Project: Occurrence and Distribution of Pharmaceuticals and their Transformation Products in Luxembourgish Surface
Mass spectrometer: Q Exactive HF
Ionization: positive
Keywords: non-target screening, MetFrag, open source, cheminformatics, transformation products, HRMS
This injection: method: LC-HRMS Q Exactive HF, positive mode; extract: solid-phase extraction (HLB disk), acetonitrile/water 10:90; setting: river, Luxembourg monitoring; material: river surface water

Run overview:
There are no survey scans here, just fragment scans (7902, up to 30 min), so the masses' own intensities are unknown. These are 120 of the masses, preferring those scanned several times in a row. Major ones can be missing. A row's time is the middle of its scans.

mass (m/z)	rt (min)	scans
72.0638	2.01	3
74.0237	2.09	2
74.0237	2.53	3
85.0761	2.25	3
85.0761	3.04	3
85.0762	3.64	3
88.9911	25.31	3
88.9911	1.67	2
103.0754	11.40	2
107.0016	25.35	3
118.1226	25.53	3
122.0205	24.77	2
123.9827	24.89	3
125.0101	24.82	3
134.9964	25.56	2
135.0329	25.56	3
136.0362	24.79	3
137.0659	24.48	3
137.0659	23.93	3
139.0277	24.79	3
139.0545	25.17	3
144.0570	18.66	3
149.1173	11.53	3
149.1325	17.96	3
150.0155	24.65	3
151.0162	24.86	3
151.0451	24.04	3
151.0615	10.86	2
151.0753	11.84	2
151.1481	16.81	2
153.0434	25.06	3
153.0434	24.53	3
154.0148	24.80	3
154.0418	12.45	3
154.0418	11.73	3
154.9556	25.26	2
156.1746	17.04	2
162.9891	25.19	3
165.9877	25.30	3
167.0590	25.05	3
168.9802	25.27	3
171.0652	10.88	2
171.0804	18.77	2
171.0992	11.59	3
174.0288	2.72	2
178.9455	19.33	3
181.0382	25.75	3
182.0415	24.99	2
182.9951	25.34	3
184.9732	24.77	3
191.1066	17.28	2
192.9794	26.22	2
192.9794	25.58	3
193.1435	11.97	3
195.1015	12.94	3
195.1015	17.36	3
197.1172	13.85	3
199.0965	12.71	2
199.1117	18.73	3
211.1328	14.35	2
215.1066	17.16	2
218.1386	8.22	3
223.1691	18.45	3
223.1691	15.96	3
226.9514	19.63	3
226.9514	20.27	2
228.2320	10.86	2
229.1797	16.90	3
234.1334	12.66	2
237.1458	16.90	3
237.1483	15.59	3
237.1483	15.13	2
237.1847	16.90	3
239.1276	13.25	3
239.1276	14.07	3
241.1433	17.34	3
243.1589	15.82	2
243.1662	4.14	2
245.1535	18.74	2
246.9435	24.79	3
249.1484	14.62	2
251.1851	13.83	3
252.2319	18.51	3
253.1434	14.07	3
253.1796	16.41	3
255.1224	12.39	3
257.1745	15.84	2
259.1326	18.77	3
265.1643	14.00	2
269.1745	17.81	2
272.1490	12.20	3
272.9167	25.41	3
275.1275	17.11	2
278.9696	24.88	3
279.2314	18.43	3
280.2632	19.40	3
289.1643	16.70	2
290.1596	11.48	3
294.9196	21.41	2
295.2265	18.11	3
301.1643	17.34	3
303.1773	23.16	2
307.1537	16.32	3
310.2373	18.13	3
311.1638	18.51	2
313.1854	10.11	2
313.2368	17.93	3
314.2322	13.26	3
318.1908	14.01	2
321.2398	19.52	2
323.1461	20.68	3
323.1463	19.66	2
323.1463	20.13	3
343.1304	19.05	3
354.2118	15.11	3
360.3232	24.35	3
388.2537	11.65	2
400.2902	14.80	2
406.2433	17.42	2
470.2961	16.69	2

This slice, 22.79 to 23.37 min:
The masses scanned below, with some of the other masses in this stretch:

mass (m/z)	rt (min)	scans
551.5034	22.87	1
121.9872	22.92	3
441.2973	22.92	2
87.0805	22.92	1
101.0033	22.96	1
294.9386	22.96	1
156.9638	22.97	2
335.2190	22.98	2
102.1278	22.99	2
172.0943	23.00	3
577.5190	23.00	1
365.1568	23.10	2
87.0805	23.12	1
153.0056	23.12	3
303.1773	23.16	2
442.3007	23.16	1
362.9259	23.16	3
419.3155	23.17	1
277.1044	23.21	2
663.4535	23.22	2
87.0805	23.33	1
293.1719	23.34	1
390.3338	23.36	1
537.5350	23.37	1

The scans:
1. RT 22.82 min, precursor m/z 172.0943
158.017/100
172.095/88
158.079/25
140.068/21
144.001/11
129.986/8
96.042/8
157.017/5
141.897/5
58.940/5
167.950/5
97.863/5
Reads as magnesium adduct ion (MgC7H16O3+).

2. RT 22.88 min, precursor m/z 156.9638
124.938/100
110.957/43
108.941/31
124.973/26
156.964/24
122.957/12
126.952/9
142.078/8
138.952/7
Reads as inorganic or metal-containing ion.

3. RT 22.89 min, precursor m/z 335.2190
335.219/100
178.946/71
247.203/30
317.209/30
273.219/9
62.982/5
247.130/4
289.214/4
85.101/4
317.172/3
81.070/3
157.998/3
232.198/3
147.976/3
C18H32NaO4+; most likely C18H32O4 as [M+Na]+. No structure assigned.

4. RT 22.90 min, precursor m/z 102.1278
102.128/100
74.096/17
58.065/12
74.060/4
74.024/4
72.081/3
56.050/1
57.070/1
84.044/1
C6H16N+; most likely C6H15N as [M+H]+. No structure assigned. Class: Organonitrogen compounds.
Peaks:
  m/z 57.070 C4H9+ loss of C2H7N
  m/z 58.065 C3H8N+ loss of C3H8
  m/z 72.081 C4H10N+ loss of C2H6
  m/z 74.096 C4H12N+ loss of C2H4
  m/z 102.128 precursor
Possible structures for C6H15N [M+H]+ (probability):
  0.56 Triethylamine, CCN(CC)CC
  0.04 hexylamine, CCCCCCN
  0.40 other

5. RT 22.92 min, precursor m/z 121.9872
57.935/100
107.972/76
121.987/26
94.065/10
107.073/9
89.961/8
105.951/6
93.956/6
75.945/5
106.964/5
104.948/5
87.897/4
Reads as inorganic or metal-containing ion.

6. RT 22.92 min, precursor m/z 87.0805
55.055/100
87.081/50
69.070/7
C5H11O+; most likely C5H10O as [M+H]+. No structure assigned. Class: Organooxygen compounds.
Peaks:
  m/z 55.055 C4H7+ loss of CH4O
  m/z 69.070 C5H9+ loss of H2O
  m/z 87.081 precursor
Possible structures for C5H10O [M+H]+ (probability):
  0.06 Pentanal, CCCCC=O
  0.05 2-Pentanone, CCCC(C)=O
  0.05 Isovaleraldehyde, CC(C)CC=O
  0.84 other

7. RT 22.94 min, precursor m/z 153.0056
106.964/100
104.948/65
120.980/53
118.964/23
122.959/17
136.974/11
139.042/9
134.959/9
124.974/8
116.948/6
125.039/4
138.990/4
Reads as inorganic or metal-containing ion.

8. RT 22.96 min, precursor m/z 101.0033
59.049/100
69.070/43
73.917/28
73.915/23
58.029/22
The ion is C2H6NaOS+. Another ion of the same compound would help confirm this.

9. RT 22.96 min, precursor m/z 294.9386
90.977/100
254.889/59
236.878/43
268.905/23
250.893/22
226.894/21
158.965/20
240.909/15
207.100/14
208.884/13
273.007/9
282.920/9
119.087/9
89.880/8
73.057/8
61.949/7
Reads as salt cluster ion.

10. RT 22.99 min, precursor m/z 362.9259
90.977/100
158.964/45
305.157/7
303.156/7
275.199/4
Reads as salt cluster ion.

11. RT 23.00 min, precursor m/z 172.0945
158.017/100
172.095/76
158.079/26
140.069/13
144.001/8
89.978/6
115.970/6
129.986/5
Reads as magnesium adduct ion (MgC7H16O3+).

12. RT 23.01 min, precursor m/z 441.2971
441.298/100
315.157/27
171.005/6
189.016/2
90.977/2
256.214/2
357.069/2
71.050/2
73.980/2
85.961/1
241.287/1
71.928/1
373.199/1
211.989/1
C26H42NaO4+; most likely C26H42O4 as [M+Na]+. No structure assigned. Class: Benzene and substituted derivatives. A better scan would help confirm this.
Peaks:
  m/z 71.050 C4H7O+
  m/z 189.016 C8H6NaO4+
  m/z 315.157 C17H24NaO4+
  m/z 441.298 precursor
Possible structures for C26H42O4 [M+Na]+ (probability):
  0.31 Diisononyl phthalate, CC(C)CCCCCCOC(=O)c1ccccc1C(=O)OCCCCCCC(C)C
  0.04 Bis(3,5,5-trimethylhexyl) phthalate, CC(CCOC(=O)c1ccccc1C(=O)OCCC(C)CC(C)(C)C)CC(C)(C)C
  0.03 bis(2-ethylheptyl) benzene-1,2-dicarboxylate, CCCCCC(CC)COC(=O)c1ccccc1C(=O)OCC(CC)CCCCC
  0.62 other

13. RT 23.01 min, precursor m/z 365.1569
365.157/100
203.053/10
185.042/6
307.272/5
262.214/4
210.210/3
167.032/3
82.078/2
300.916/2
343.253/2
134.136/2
C17H26NaO7+; most likely C17H26O7 as [M+Na]+. No structure assigned.
Peaks:
  m/z 167.032 C6H8NaO4+
  m/z 185.042 C6H10NaO5+
  m/z 203.053 C6H12NaO6+
  m/z 365.157 precursor

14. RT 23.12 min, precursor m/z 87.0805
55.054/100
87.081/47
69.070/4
C5H11O+; most likely C5H10O as [M+H]+. No structure assigned. Class: Organooxygen compounds.
Peaks:
  m/z 55.054 C4H7+ loss of CH4O
  m/z 69.070 C5H9+ loss of H2O
  m/z 87.081 precursor
Possible structures for C5H10O [M+H]+ (probability):
  0.06 Pentanal, CCCCC=O
  0.05 2-Pentanone, CCCC(C)=O
  0.05 Isovaleraldehyde, CC(C)CC=O
  0.84 other

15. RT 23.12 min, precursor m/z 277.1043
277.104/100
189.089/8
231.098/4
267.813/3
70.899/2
The ion is C13H18NaO5+.
Peaks:
  m/z 189.089 C10H14NaO2+ loss of C3H4O3
  m/z 231.098 C12H16NaO3+ loss of CH2O2
  m/z 277.104 precursor
Possible structures for C13H18O5 [M+Na]+ (probability):
  0.13 CC(=O)C(CC(=O)O)C1=C(O)CC(C)(C)CC1=O
  0.87 other

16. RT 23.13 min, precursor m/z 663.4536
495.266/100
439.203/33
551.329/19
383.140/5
Putatively Tris(2,4-di-tert-butylphenyl)phosphate (C42H63O4P, [M+H]+): C(C)(C)(C)c1cc(C(C)(C)C)ccc1OP(=O)(Oc1ccc(C(C)(C)C)cc1C(C)(C)C)Oc1ccc(C(C)(C)C)cc1C(C)(C)C No standard was run, so an isomer is possible. (Organic acids and derivatives / Organic phosphoric acids and derivatives).
Peaks:
  m/z 383.140 C22H24O4P+
  m/z 439.203 C26H32O4P+
  m/z 495.266 C30H40O4P+
  m/z 551.329 C34H48O4P+

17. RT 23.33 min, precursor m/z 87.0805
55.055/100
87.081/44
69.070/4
C5H11O+; most likely C5H10O as [M+H]+. No structure assigned. Class: Organooxygen compounds.
Peaks:
  m/z 55.055 C4H7+ loss of CH4O
  m/z 69.070 C5H9+ loss of H2O
  m/z 87.081 precursor
Possible structures for C5H10O [M+H]+ (probability):
  0.06 Pentanal, CCCCC=O
  0.05 2-Pentanone, CCCC(C)=O
  0.05 Isovaleraldehyde, CC(C)CC=O
  0.84 other

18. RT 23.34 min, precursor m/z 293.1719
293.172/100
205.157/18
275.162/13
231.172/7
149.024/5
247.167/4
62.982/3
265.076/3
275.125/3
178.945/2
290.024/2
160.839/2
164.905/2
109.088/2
C15H26NaO4+; most likely C15H26O4 as [M+Na]+. No structure assigned.
Peaks:
  m/z 205.157 C12H22NaO+ loss of C3H4O3
  m/z 231.172 C14H24NaO+ loss of CH2O3
  m/z 247.167 C14H24NaO2+ loss of CH2O2
  m/z 275.162 C15H24NaO3+ loss of H2O
  m/z 293.172 precursor

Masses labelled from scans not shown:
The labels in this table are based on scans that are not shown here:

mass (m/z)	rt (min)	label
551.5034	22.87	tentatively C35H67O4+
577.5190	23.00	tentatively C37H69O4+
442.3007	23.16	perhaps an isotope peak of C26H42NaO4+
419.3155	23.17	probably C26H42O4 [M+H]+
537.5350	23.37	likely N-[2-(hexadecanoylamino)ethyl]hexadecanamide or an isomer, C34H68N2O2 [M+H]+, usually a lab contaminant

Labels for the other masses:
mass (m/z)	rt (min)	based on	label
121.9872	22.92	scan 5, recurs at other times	probably an inorganic or metal-containing ion (perhaps background, or a peak's tail)
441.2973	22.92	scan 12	probably C26H42O4 [M+Na]+
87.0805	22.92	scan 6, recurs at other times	probably C5H10O [M+H]+ (perhaps background, or a peak's tail)
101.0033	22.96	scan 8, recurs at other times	probably C2H6NaOS+ (perhaps background, or a peak's tail)
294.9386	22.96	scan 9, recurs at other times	probably a salt cluster ion (perhaps background, or a peak's tail)
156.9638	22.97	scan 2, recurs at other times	probably an inorganic or metal-containing ion (perhaps background, or a peak's tail)
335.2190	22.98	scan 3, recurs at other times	probably C18H32O4 [M+Na]+ (perhaps background, or a peak's tail)
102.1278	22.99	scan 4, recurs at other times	probably C6H15N [M+H]+ (perhaps background, or a peak's tail)
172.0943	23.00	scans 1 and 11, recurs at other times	probably a magnesium adduct ion (perhaps background, or a peak's tail)
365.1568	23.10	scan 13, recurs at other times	probably C17H26O7 [M+Na]+ (perhaps background, or a peak's tail)
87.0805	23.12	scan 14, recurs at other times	probably C5H10O [M+H]+ (perhaps background, or a peak's tail)
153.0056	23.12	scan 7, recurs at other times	probably an inorganic or metal-containing ion (perhaps background, or a peak's tail)
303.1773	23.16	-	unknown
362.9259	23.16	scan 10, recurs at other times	probably a salt cluster ion (perhaps background, or a peak's tail)
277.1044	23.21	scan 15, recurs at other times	C13H18NaO5+ (perhaps background, or a peak's tail)
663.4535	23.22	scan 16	putatively Tris(2,4-di-tert-butylphenyl)phosphate, C42H63O4P [M+H]+, usually a lab contaminant
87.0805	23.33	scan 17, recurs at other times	probably C5H10O [M+H]+ (perhaps background, or a peak's tail)
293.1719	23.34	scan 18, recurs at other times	probably C15H26O4 [M+Na]+ (perhaps background, or a peak's tail)
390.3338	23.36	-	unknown